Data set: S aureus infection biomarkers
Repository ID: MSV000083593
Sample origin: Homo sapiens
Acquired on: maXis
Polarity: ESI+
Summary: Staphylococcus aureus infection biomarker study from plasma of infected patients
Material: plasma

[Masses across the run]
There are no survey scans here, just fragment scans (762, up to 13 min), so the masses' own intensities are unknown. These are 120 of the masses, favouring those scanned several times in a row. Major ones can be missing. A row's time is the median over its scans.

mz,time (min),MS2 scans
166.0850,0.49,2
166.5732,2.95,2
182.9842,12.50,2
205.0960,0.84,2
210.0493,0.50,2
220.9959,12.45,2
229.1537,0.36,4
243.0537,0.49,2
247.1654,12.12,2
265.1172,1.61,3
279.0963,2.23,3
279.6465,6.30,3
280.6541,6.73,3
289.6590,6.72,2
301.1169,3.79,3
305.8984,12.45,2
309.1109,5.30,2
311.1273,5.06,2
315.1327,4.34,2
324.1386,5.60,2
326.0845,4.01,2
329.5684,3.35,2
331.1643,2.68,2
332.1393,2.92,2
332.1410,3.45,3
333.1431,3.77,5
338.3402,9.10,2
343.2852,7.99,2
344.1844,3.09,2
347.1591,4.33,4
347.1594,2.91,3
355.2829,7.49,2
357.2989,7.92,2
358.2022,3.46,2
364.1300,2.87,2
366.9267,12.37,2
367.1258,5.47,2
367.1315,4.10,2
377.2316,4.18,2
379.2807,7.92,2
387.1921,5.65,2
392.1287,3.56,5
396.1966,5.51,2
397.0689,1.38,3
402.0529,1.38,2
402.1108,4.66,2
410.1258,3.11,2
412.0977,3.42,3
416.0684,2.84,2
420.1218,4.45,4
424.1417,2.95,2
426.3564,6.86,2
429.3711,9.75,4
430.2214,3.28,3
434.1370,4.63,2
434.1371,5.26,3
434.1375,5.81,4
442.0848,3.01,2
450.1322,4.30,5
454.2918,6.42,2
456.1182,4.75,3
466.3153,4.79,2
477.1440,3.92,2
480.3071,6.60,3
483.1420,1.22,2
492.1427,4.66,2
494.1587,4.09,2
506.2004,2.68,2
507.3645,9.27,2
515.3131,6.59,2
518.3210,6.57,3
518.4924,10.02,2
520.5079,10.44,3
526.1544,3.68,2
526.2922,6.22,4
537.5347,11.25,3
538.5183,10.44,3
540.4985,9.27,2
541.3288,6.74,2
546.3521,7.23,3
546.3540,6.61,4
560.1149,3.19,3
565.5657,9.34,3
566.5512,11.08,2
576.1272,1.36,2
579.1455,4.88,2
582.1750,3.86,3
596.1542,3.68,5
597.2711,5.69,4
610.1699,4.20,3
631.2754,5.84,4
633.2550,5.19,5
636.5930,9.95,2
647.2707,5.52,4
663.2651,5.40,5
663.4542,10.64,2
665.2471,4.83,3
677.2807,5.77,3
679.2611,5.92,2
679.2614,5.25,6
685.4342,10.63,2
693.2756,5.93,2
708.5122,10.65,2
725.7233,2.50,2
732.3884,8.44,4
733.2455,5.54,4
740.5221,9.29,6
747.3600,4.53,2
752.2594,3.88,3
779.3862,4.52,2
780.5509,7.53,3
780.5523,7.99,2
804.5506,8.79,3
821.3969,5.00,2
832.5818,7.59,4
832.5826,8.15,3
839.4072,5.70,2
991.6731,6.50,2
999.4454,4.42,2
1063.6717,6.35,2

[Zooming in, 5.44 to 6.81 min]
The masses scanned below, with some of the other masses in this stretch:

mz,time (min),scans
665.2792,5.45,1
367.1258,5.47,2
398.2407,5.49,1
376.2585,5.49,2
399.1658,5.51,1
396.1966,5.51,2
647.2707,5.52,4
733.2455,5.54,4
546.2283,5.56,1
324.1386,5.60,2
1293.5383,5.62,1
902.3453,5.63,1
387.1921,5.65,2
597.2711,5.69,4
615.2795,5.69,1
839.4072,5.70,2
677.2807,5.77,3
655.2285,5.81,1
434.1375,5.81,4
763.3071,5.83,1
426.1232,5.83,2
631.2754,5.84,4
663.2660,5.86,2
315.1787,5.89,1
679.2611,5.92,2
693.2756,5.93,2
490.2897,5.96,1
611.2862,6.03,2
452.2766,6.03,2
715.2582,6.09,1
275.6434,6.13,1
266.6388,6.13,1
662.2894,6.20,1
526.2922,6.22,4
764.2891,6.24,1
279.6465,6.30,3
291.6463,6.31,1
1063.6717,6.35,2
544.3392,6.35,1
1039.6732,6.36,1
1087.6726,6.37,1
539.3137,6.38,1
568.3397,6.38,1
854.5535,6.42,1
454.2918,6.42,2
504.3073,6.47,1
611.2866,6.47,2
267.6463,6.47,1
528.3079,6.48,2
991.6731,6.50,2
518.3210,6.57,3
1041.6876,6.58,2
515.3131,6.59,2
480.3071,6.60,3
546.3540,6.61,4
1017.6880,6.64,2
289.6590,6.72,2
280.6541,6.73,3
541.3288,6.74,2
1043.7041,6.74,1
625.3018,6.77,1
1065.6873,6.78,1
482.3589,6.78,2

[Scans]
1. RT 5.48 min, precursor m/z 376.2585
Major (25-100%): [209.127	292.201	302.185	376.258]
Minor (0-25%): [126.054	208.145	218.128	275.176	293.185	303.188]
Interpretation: [M+H]+ of C21H33N3O3, probably CC(C)(C)C(=O)Nc1cc(NC(=O)C(C)(C)C)cc(NC(=O)C(C)(C)C)c1. (p = 0.70).
Peak assignments: m/z 126.054 C6H8NO2+; m/z 208.145 C13H20O2+•; m/z 209.127 C11H17N2O2+; m/z 218.128 C12H16N3O+; m/z 292.201 C16H26N3O2+ from *Nc1cc(NC(=O)C(C)(C)C)cc(NC(=O)C(C)(C)C)c1; m/z 293.185 C16H25N2O3+; m/z 302.185 C17H24N3O2+; m/z 376.258 C21H34N3O3+ (precursor)
Chance of each structure for C21H33N3O3 [M+H]+: CC(C)(C)C(=O)Nc1cc(NC(=O)C(C)(C)C)cc(NC(=O)C(C)(C)C)c1: 0.70; other: 0.30

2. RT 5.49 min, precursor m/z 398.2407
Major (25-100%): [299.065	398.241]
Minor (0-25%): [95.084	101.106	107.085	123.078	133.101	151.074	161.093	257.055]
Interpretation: Appears at about the same time as scan 1, and together they fit one molecule, C21H33N3O3, as [M+H]+ there and [M+Na]+ here. So this ion is probably C21H33N3NaO3+.

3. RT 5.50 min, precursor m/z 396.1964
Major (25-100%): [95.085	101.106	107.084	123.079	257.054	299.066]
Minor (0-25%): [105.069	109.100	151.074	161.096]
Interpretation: Fragments with one fitting formula: 109.100 C8H13+, 107.084 C8H11+, 105.069 C8H9+, 101.106 C5H13N2+, 95.085 C7H11+.

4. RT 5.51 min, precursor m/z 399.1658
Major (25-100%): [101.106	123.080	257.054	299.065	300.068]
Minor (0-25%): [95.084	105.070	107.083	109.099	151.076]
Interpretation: Fragments with one fitting formula: 105.070 C8H9+, 95.084 C7H11+.

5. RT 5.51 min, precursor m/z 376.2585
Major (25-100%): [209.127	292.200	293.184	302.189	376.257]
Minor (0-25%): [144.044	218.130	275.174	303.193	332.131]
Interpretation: Tentatively CC(C)(C)C(=O)Nc1cc(NC(=O)C(C)(C)C)cc(NC(=O)C(C)(C)C)c1 (C21H33N3O3, [M+H]+). (p = 0.67).
Peak assignments: m/z 144.044 C9H6NO+; m/z 209.127 C11H17N2O2+; m/z 218.130 C14H18O2+•; m/z 275.174 C16H23N2O2+; m/z 292.200 C16H26N3O2+; m/z 293.184 C16H25N2O3+; m/z 376.257 C21H34N3O3+ (precursor)
Chance of each structure for C21H33N3O3 [M+H]+: CC(C)(C)C(=O)Nc1cc(NC(=O)C(C)(C)C)cc(NC(=O)C(C)(C)C)c1: 0.67; other: 0.33

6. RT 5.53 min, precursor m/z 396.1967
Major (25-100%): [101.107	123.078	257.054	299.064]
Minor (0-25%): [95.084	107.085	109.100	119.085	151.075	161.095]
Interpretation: Fragments with one fitting formula: 119.085 C9H11+, 109.100 C8H13+, 107.085 C8H11+, 101.107 C5H13N2+, 95.084 C7H11+.

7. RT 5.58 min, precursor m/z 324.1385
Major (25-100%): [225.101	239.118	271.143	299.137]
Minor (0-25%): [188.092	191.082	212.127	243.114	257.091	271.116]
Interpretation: Likely calcium adduct ion: CaC16H27NOCl+. (p = 0.65)

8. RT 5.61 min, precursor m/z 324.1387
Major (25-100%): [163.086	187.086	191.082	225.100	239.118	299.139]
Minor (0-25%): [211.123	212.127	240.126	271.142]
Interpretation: Likely calcium adduct ion: CaC16H27NOCl+. (p = 0.65)

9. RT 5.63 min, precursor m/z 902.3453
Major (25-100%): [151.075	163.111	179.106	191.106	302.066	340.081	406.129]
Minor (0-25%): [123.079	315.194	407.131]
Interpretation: Likely formula C44H55NO19 ([M+H]+, ion C44H56NO19+). (p = 0.87).
Peak assignments: m/z 123.079 C8H11O+; m/z 151.075 C9H11O2+; m/z 163.111 C11H15O+; m/z 179.106 C11H15O2+; m/z 191.106 C12H15O2+; m/z 302.066 C15H12NO6+; m/z 315.194 C20H27O3+; m/z 340.081 C18H14NO6+

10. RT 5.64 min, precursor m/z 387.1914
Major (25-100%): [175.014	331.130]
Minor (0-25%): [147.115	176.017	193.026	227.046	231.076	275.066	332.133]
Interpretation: Tentative composition C19H32O6P+. (p = 0.66).
Peak assignments: m/z 175.014 C6H8O4P+; m/z 227.046 C10H12O4P+; m/z 231.076 C10H16O4P+; m/z 275.066 C11H16O6P+; m/z 331.130 C15H24O6P+
Chance of each structure for C19H31O6P [M+H]+: CC(C)(C)c1ccc(OP2(=O)OCC(CO)(CO)CO2)c(C(C)(C)C)c1 (in silico): 0.18; other: 0.82

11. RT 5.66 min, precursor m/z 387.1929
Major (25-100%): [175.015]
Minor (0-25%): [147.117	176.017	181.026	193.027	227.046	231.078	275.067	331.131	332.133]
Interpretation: Tentative composition C19H32O6P+. (p = 0.66).
Peak assignments: m/z 227.046 C10H12O4P+; m/z 275.067 C11H16O6P+
Chance of each structure for C19H31O6P [M+H]+: CC(C)(C)c1ccc(OP2(=O)OCC(CO)(CO)CO2)c(C(C)(C)C)c1 (in silico): 0.18; other: 0.82

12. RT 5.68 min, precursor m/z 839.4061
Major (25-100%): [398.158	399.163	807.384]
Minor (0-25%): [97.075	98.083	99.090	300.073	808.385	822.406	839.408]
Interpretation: Likely formula C43H58N4O13 ([M+H]+, ion C43H59N4O13+). (p = 0.88).
Peak assignments: m/z 97.075 C5H9N2+; m/z 99.090 C5H11N2+; m/z 300.073 C18H10N3O2+; m/z 398.158 C22H24NO6+; m/z 839.408 C43H59N4O13+ (precursor)
Chance of each structure for C43H58N4O13 [M+H]+: COC1C=COC2(C)Oc3c(C)c(O)c4c(O)c(c(C=NN5CCN(C)CC5)c(O)c4c3C2=O)NC(=O)C2(C)OC2C=CC(C)C(O)C(C)C(O)C(C)C(OC(C)=O)C1C: 0.05; COC1C=COC2(C)Oc3c(C)c(O)c4c(O)c(c(C=NN5CCN(C)CC5)c(O)c4c3C2=O)NC(=O)C(C)=CC=CC(C)C(O)C(CO)C(O)C(C)C(OC(C)=O)C1C: 0.04; COC1C=COC2(C)Oc3c(C)c(O)c4c(O)c(c(C=NN5CCN(C)CC5)c(O)c4c3C2=O)NC(=O)C(C)=CC=CC(C)C(O)C(C)C(O)C(C)C(OC(C)=O)C1(C)O: 0.04; COC1C=COC2(C)Oc3c(C)c(O)c4c(O)c(c(C=[N+]([O-])N5CCN(C)CC5)c(O)c4c3C2=O)NC(=O)C(C)=CC=CC(C)C(O)C(C)C(O)C(C)C(OC(C)=O)C1C: 0.04; other: 0.83

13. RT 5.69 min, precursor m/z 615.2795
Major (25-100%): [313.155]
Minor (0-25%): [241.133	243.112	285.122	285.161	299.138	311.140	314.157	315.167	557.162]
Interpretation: Likely formula C34H38N4O7 ([M+H]+, ion C34H39N4O7+). (p = 0.83). Likely class: Tetrapyrroles and derivatives.
Peak assignments: m/z 241.133 C15H17N2O+; m/z 285.122 C16H17N2O3+; m/z 285.161 C22H21+; m/z 299.138 C17H19N2O3+; m/z 315.167 C18H23N2O3+

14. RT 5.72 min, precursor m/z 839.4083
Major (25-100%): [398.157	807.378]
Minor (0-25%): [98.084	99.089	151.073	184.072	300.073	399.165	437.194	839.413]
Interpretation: Likely formula C43H58N4O13 ([M+H]+, ion C43H59N4O13+). (p = 0.72).
Peak assignments: m/z 151.073 C7H9N3O+•; m/z 300.073 C18H10N3O2+; m/z 398.157 C22H24NO6+; m/z 807.378 C42H55N4O12+
Chance of each structure for C43H58N4O13 [M+H]+: COC1C=COC2(C)Oc3c(C)c(O)c4c(O)c(c(C=[N+]([O-])N5CCN(C)CC5)c(O)c4c3C2=O)NC(=O)C(C)=CC=CC(C)C(O)C(C)C(O)C(C)C(OC(C)=O)C1C: 0.21; COC1C=COC2(C)Oc3c(C)c(O)c4c(O)c(c(C=NN5CCN(C)CC5)c(O)c4c3C2=O)NC(=O)C(C)=CC=CC(C)C(O)C(C)C(O)C(CO)C(OC(C)=O)C1C: 0.05; COC1C=COC2(C)Oc3c(C)c(O)c4c(O)c(c(C=NN5CCN(C)CC5)c(O)c4c3C2=O)NC(=O)C(CO)=CC=CC(C)C(O)C(C)C(O)C(C)C(OC(C)=O)C1C: 0.05; other: 0.69

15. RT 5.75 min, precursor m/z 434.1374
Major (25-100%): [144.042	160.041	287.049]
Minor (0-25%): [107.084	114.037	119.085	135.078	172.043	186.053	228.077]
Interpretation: Tentatively COC(=O)C(NC(=O)c1c(-c2ccccc2)noc1C)C1NC(C(=O)O)C(C)(C)S1 or a related isomer (C20H23N3O6S, [M+H]+). (p = 0.51).
Peak assignments: m/z 107.084 C8H11+; m/z 114.037 C5H8NS+; m/z 119.085 C9H11+; m/z 135.078 C7H9N3+•; m/z 144.042 C9H6NO+; m/z 160.041 C6H10NO2S+
Chance of each structure for C20H23N3O6S [M+H]+: COC(=O)C(NC(=O)c1c(-c2ccccc2)noc1C)C1NC(C(=O)O)C(C)(C)S1: 0.25; other: 0.75

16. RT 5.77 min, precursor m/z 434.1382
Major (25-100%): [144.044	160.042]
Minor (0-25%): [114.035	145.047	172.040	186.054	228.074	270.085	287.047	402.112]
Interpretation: Tentatively COC(=O)C(NC(=O)c1c(-c2ccccc2)noc1C)C1NC(C(=O)O)C(C)(C)S1 or a related isomer (C20H23N3O6S, [M+H]+). (p = 0.52).
Peak assignments: m/z 114.035 C5H8NS+; m/z 144.044 C9H6NO+; m/z 160.042 C6H10NO2S+; m/z 228.074 C12H10N3O2+; m/z 270.085 C14H12N3O3+; m/z 287.047 C14H11N2O3S+; m/z 402.112 C19H20N3O5S+
Chance of each structure for C20H23N3O6S [M+H]+: COC(=O)C(NC(=O)c1c(-c2ccccc2)noc1C)C1NC(C(=O)O)C(C)(C)S1: 0.25; other: 0.75

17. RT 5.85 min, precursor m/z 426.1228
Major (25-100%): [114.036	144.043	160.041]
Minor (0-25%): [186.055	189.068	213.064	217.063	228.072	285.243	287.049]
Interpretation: Not annotated.

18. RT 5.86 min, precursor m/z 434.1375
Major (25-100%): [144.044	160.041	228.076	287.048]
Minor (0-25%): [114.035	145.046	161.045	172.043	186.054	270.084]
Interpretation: Tentatively COC(=O)C(NC(=O)c1c(-c2ccccc2)noc1C)C1NC(C(=O)O)C(C)(C)S1 or a related isomer (C20H23N3O6S, [M+H]+). (p = 0.52).
Peak assignments: m/z 114.035 C5H8NS+; m/z 144.044 C9H6NO+; m/z 160.041 C6H10NO2S+; m/z 228.076 C12H10N3O2+; m/z 270.084 C14H12N3O3+; m/z 287.048 C14H11N2O3S+
Chance of each structure for C20H23N3O6S [M+H]+: COC(=O)C(NC(=O)c1c(-c2ccccc2)noc1C)C1NC(C(=O)O)C(C)(C)S1: 0.25; other: 0.75

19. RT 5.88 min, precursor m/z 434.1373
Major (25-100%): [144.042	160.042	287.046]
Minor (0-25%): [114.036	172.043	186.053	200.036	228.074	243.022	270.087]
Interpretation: The ion is C20H24N3O6S+. (p = 0.99).
Peak assignments: m/z 114.036 C5H8NS+; m/z 160.042 C6H10NO2S+; m/z 172.043 C7H10NO2S+; m/z 200.036 C8H10NO3S+; m/z 228.074 C12H10N3O2+; m/z 243.022 C12H7N2O2S+; m/z 287.046 C14H11N2O3S+

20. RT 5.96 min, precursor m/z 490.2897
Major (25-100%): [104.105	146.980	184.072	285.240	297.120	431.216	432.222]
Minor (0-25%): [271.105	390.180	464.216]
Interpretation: A weak lead: LPC 14:0, C22H46NO7P, [M+Na]+. (p = 0.65).
Peak assignments: m/z 271.105 C11H21NaO4P+; m/z 285.240 C17H33O3+; m/z 431.216 C19H37NaO7P+

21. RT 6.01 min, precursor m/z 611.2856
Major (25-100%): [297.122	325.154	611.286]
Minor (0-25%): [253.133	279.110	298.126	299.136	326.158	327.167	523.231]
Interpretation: Tentative composition C35H39N4O6+. (p = 0.58).
Peak assignments: m/z 253.133 C16H17N2O+; m/z 279.110 C17H15N2O2+; m/z 297.122 C17H17N2O3+; m/z 299.136 C17H19N2O3+; m/z 325.154 C19H21N2O3+; m/z 327.167 C19H23N2O3+; m/z 523.231 C31H31N4O4+; m/z 611.286 C35H39N4O6+ (precursor)
Chance of each structure for C35H38N4O6 [M+H]+: C=CC1=C(C)C(C=c2[nH]c(=Cc3[nH]c(C=C4NC(=O)C(C)=C4C=C)c(C)c3CCC(=O)OCC)c(CCC(=O)O)c2C)=NC1=O (in silico): 0.07; C=CC1=C(C)C(O)=NC1=Cc1[nH]c(C=C2N=C(C=C3N=C(O)C(C=C)=C3C)C(C)=C2CCC(=O)OC)c(CCC(=O)OC)c1C: 0.06; C=CC1=C(C)C(=Cc2[nH]c(C=c3[nH]c(=CC4=NC(=O)C(C)=C4C=C)c(C)c3CCC(=O)O)c(CCC(=O)OCC)c2C)NC1=O (in silico): 0.03; other: 0.84

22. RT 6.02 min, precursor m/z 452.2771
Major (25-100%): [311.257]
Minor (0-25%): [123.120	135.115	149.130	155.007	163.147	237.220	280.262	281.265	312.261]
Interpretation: Level 3: LPE 16:1 | C21H42NO7P | [M+H]+.
Peak assignments: m/z 135.115 C10H15+; m/z 237.220 C16H29O+; m/z 280.262 C18H34NO+; m/z 311.257 C19H35O3+

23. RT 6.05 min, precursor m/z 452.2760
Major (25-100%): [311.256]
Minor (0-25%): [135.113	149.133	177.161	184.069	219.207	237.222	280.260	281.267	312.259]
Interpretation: The ion is C21H43NO7P+. (p = 0.98). Likely class: Glycerophospholipids. This scan alone may not settle the call.
Peak assignments: m/z 280.260 C18H34NO+; m/z 311.256 C19H35O3+

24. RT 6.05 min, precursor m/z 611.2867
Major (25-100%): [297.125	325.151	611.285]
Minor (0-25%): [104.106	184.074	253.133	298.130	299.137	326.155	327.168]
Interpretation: Tentative composition C35H39N4O6+. (p = 0.58).
Peak assignments: m/z 104.106 C5H14NO+; m/z 253.133 C16H17N2O+; m/z 297.125 C22H17O+; m/z 299.137 C17H19N2O3+; m/z 325.151 C19H21N2O3+; m/z 327.168 C19H23N2O3+; m/z 611.285 C35H39N4O6+ (precursor)
Chance of each structure for C35H38N4O6 [M+H]+: C=CC1=C(C)C(C=c2[nH]c(=Cc3[nH]c(C=C4NC(=O)C(C)=C4C=C)c(C)c3CCC(=O)OCC)c(CCC(=O)O)c2C)=NC1=O (in silico): 0.07; C=CC1=C(C)C(O)=NC1=Cc1[nH]c(C=C2N=C(C=C3N=C(O)C(C=C)=C3C)C(C)=C2CCC(=O)OC)c(CCC(=O)OC)c1C: 0.06; C=CC1=C(C)C(=Cc2[nH]c(C=c3[nH]c(=CC4=NC(=O)C(C)=C4C=C)c(C)c3CCC(=O)O)c(CCC(=O)OCC)c2C)NC1=O (in silico): 0.03; other: 0.84

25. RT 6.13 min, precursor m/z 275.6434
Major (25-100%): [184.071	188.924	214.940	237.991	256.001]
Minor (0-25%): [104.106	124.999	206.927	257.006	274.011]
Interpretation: Unknown.

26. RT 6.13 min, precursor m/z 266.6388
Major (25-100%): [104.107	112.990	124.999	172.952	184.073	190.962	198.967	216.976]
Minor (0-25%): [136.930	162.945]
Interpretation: Unassigned.

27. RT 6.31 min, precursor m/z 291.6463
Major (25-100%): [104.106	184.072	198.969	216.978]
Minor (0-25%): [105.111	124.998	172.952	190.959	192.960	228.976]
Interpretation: Not annotated.

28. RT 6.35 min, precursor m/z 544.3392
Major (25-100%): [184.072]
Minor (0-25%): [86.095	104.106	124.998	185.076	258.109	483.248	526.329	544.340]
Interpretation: lysophosphatidylcholine; LPC 20:4; C28H50NO7P; [M+H]+.
Peak assignments: m/z 104.106 C5H14NO+; m/z 124.998 C2H6O4P+; m/z 184.072 C5H15NO4P+; m/z 544.340 C28H51NO7P+ (precursor)

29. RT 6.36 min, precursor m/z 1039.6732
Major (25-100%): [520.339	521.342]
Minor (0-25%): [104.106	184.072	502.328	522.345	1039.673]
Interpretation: Tentative composition C52H101N2O14P2+. Much of the strong signal is not assigned to this ion.

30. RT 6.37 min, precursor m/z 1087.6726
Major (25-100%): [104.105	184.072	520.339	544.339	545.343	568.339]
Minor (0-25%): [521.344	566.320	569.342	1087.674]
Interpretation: Elutes with scan 28, and together they fit one molecule, C28H50NO7P, as [M+H]+ there and [2M+H]+ here. The ion is then C56H101N2O14P2+.

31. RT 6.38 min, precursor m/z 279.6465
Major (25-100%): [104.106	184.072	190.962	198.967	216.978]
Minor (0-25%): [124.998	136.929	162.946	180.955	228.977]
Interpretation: Unknown.

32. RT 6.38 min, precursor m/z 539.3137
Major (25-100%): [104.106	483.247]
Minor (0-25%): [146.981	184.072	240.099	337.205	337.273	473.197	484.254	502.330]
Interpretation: Precursor loses C4H8 to 483.247. Fragments with one fitting formula: 104.106 C5H14NO+. Commonly read as 104.106 (choline), though other structures fit.

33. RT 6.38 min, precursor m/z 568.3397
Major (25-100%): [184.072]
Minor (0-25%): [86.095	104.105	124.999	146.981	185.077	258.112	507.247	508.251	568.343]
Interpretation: Likely the lipid LPC 22:6 (C30H50NO7P, [M+H]+). (p = 0.86).
Peak assignments: m/z 104.105 C5H14NO+; m/z 124.999 C2H6O4P+; m/z 184.072 C5H15NO4P+

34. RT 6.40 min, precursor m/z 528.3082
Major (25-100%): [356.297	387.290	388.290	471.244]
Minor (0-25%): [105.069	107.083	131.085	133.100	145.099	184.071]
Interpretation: The ion is C27H47NO7P+.

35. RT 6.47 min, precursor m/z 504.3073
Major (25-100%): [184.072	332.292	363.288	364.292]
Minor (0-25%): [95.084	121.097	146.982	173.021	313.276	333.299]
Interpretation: The ion is C25H47NO7P+. (p = 0.99). Likely class: Glycerophospholipids.
Peak assignments: m/z 95.084 C7H11+; m/z 173.021 C3H10O6P+; m/z 184.072 C5H15NO4P+; m/z 313.276 C22H35N+•; m/z 332.292 C22H38NO+; m/z 333.299 C19H41O4+; m/z 363.288 C23H39O3+

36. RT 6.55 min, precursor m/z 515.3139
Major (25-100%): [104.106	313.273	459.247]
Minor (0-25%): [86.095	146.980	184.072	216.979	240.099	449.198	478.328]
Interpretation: Fragments with one fitting formula: 104.106 C5H14NO+, 86.095 C5H12N+. Commonly read as 104.106 (choline), though other structures fit.

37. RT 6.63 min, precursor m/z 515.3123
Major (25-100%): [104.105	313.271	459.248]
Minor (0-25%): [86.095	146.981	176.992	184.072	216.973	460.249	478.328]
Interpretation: Precursor loses C4H8 to 459.248. Fragments with one fitting formula: 86.095 C5H12N+.

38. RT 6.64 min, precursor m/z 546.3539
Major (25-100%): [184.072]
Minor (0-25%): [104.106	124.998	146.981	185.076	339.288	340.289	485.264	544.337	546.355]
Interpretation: Likely the lipid LPC 20:3 (C28H52NO7P, [M+H]+). (p = 0.72).
Peak assignments: m/z 104.106 C5H14NO+; m/z 124.998 C2H6O4P+; m/z 184.072 C5H15NO4P+; m/z 339.288 C21H39O3+; m/z 546.355 C28H53NO7P+ (precursor)

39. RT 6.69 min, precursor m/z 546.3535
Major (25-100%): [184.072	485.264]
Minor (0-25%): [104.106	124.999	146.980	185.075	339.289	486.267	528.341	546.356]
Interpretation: Likely the lipid LPC 20:3 (C28H52NO7P, [M+H]+). (p = 0.72).
Peak assignments: m/z 104.106 C5H14NO+; m/z 124.999 C2H6O4P+; m/z 184.072 C5H15NO4P+; m/z 339.289 C21H39O3+; m/z 546.356 C28H53NO7P+ (precursor)

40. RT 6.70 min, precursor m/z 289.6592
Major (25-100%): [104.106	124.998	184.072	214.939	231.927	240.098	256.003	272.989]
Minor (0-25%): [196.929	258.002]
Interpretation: Unknown.

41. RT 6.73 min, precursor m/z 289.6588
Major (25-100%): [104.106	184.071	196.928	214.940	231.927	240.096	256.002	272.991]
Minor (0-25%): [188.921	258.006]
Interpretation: No confident match or formula.

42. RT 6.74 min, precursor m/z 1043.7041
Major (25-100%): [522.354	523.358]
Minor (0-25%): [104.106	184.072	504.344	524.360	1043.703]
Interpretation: The ion is C52H105N2O14P2+. Much of the strong signal is not assigned to this ion.

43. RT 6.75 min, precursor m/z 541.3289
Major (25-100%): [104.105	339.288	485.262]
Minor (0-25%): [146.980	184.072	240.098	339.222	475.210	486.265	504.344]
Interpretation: Precursor loses C4H8 to 485.262. Fragments with one fitting formula: 104.105 C5H14NO+. Commonly read as 104.105 (choline), though other structures fit.

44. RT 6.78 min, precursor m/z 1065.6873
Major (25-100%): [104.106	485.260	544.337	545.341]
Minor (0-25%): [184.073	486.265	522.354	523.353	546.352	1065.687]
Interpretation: The ion is C52H104N2NaO14P2+. Much of the strong signal is not assigned to this ion.

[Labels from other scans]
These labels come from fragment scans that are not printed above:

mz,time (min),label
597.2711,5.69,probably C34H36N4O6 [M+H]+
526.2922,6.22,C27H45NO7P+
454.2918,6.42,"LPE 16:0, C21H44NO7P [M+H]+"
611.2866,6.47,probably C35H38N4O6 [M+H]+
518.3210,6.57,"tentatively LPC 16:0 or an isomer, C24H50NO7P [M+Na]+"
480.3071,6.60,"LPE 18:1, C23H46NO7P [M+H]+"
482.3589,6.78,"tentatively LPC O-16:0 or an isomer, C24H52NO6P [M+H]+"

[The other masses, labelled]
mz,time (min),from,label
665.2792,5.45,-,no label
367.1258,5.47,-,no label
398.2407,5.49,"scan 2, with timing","probably [M+Na]+ of the molecule that gives 376.2585 (C21H33N3O3), usually a lab contaminant"
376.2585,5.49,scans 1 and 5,"likely CC(C)(C)C(=O)Nc1cc(NC(=O)C(C)(C)C)cc(NC(=O)C(C)(C)C)c1, C21H33N3O3 [M+H]+, usually a lab contaminant"
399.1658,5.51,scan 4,no label
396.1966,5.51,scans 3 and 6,no label
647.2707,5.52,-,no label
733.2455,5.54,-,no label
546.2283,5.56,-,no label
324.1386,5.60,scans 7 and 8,probably a calcium adduct ion
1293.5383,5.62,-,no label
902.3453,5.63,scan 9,probably C44H55NO19 [M+H]+
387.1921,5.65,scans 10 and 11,tentatively C19H32O6P+
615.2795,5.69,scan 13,probably C34H38N4O7 [M+H]+
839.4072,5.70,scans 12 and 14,probably C43H58N4O13 [M+H]+
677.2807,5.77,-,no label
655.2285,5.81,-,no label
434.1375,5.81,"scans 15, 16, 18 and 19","tentatively COC(=O)C(NC(=O)c1c(-c2ccccc2)noc1C)C1NC(C(=O)O)C(C)(C)S1 or an isomer, C20H23N3O6S [M+H]+"
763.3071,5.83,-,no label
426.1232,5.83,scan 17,no label
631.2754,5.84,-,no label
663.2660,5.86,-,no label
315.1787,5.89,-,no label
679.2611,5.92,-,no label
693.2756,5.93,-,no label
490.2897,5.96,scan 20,"tentatively LPC 14:0, C22H46NO7P [M+Na]+"
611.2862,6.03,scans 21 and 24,tentatively C35H39N4O6+
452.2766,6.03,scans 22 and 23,"LPE 16:1, C21H42NO7P [M+H]+"
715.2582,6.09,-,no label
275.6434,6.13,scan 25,no label
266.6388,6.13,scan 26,no label
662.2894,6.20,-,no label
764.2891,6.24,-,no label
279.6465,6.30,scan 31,no label
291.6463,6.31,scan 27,no label
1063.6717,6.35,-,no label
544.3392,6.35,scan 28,"LPC 20:4, C28H50NO7P [M+H]+"
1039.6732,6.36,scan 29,tentatively C52H101N2O14P2+ (the spectrum may be mixed)
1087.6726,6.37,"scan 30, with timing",probably [2M+H]+ of the molecule that gives 544.3392 (LPC 20:4)
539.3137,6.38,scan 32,no label
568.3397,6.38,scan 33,"likely LPC 22:6, C30H50NO7P [M+H]+"
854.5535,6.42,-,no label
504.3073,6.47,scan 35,C25H47NO7P+
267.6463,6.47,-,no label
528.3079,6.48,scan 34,probably C27H47NO7P+
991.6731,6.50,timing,probably [2M+H]+ of the molecule that gives 518.3210 (tentatively LPC 16:0 or an isomer)
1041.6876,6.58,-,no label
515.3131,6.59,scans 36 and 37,no label
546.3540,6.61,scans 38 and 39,"likely LPC 20:3, C28H52NO7P [M+H]+"
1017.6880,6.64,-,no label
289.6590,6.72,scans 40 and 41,no label
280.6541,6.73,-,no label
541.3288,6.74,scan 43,no label
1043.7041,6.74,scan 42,probably C52H105N2O14P2+ (the spectrum may be mixed)
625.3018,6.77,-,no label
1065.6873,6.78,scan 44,probably C52H104N2NaO14P2+ (the spectrum may be mixed)

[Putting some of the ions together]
- At 5.49 min, 2 masses probably come from one molecule, likely CC(C)(C)C(=O)Nc1cc(NC(=O)C(C)(C)C)cc(NC(=O)C(C)(C)C)c1 (C21H33N3O3), usually a lab contaminant: 376.2585 [M+H]+ and 398.2407 [M+Na]+.
- At 6.35 min, 2 masses probably come from one molecule, LPC 20:4 (C28H50NO7P): 544.3392 [M+H]+ and 1087.6726 [2M+H]+.
- At 6.57 min, 2 masses probably come from one molecule, tentatively LPC 16:0 or an isomer (C24H50NO7P): 518.3210 [M+Na]+ and 991.6731 [2M+H]+.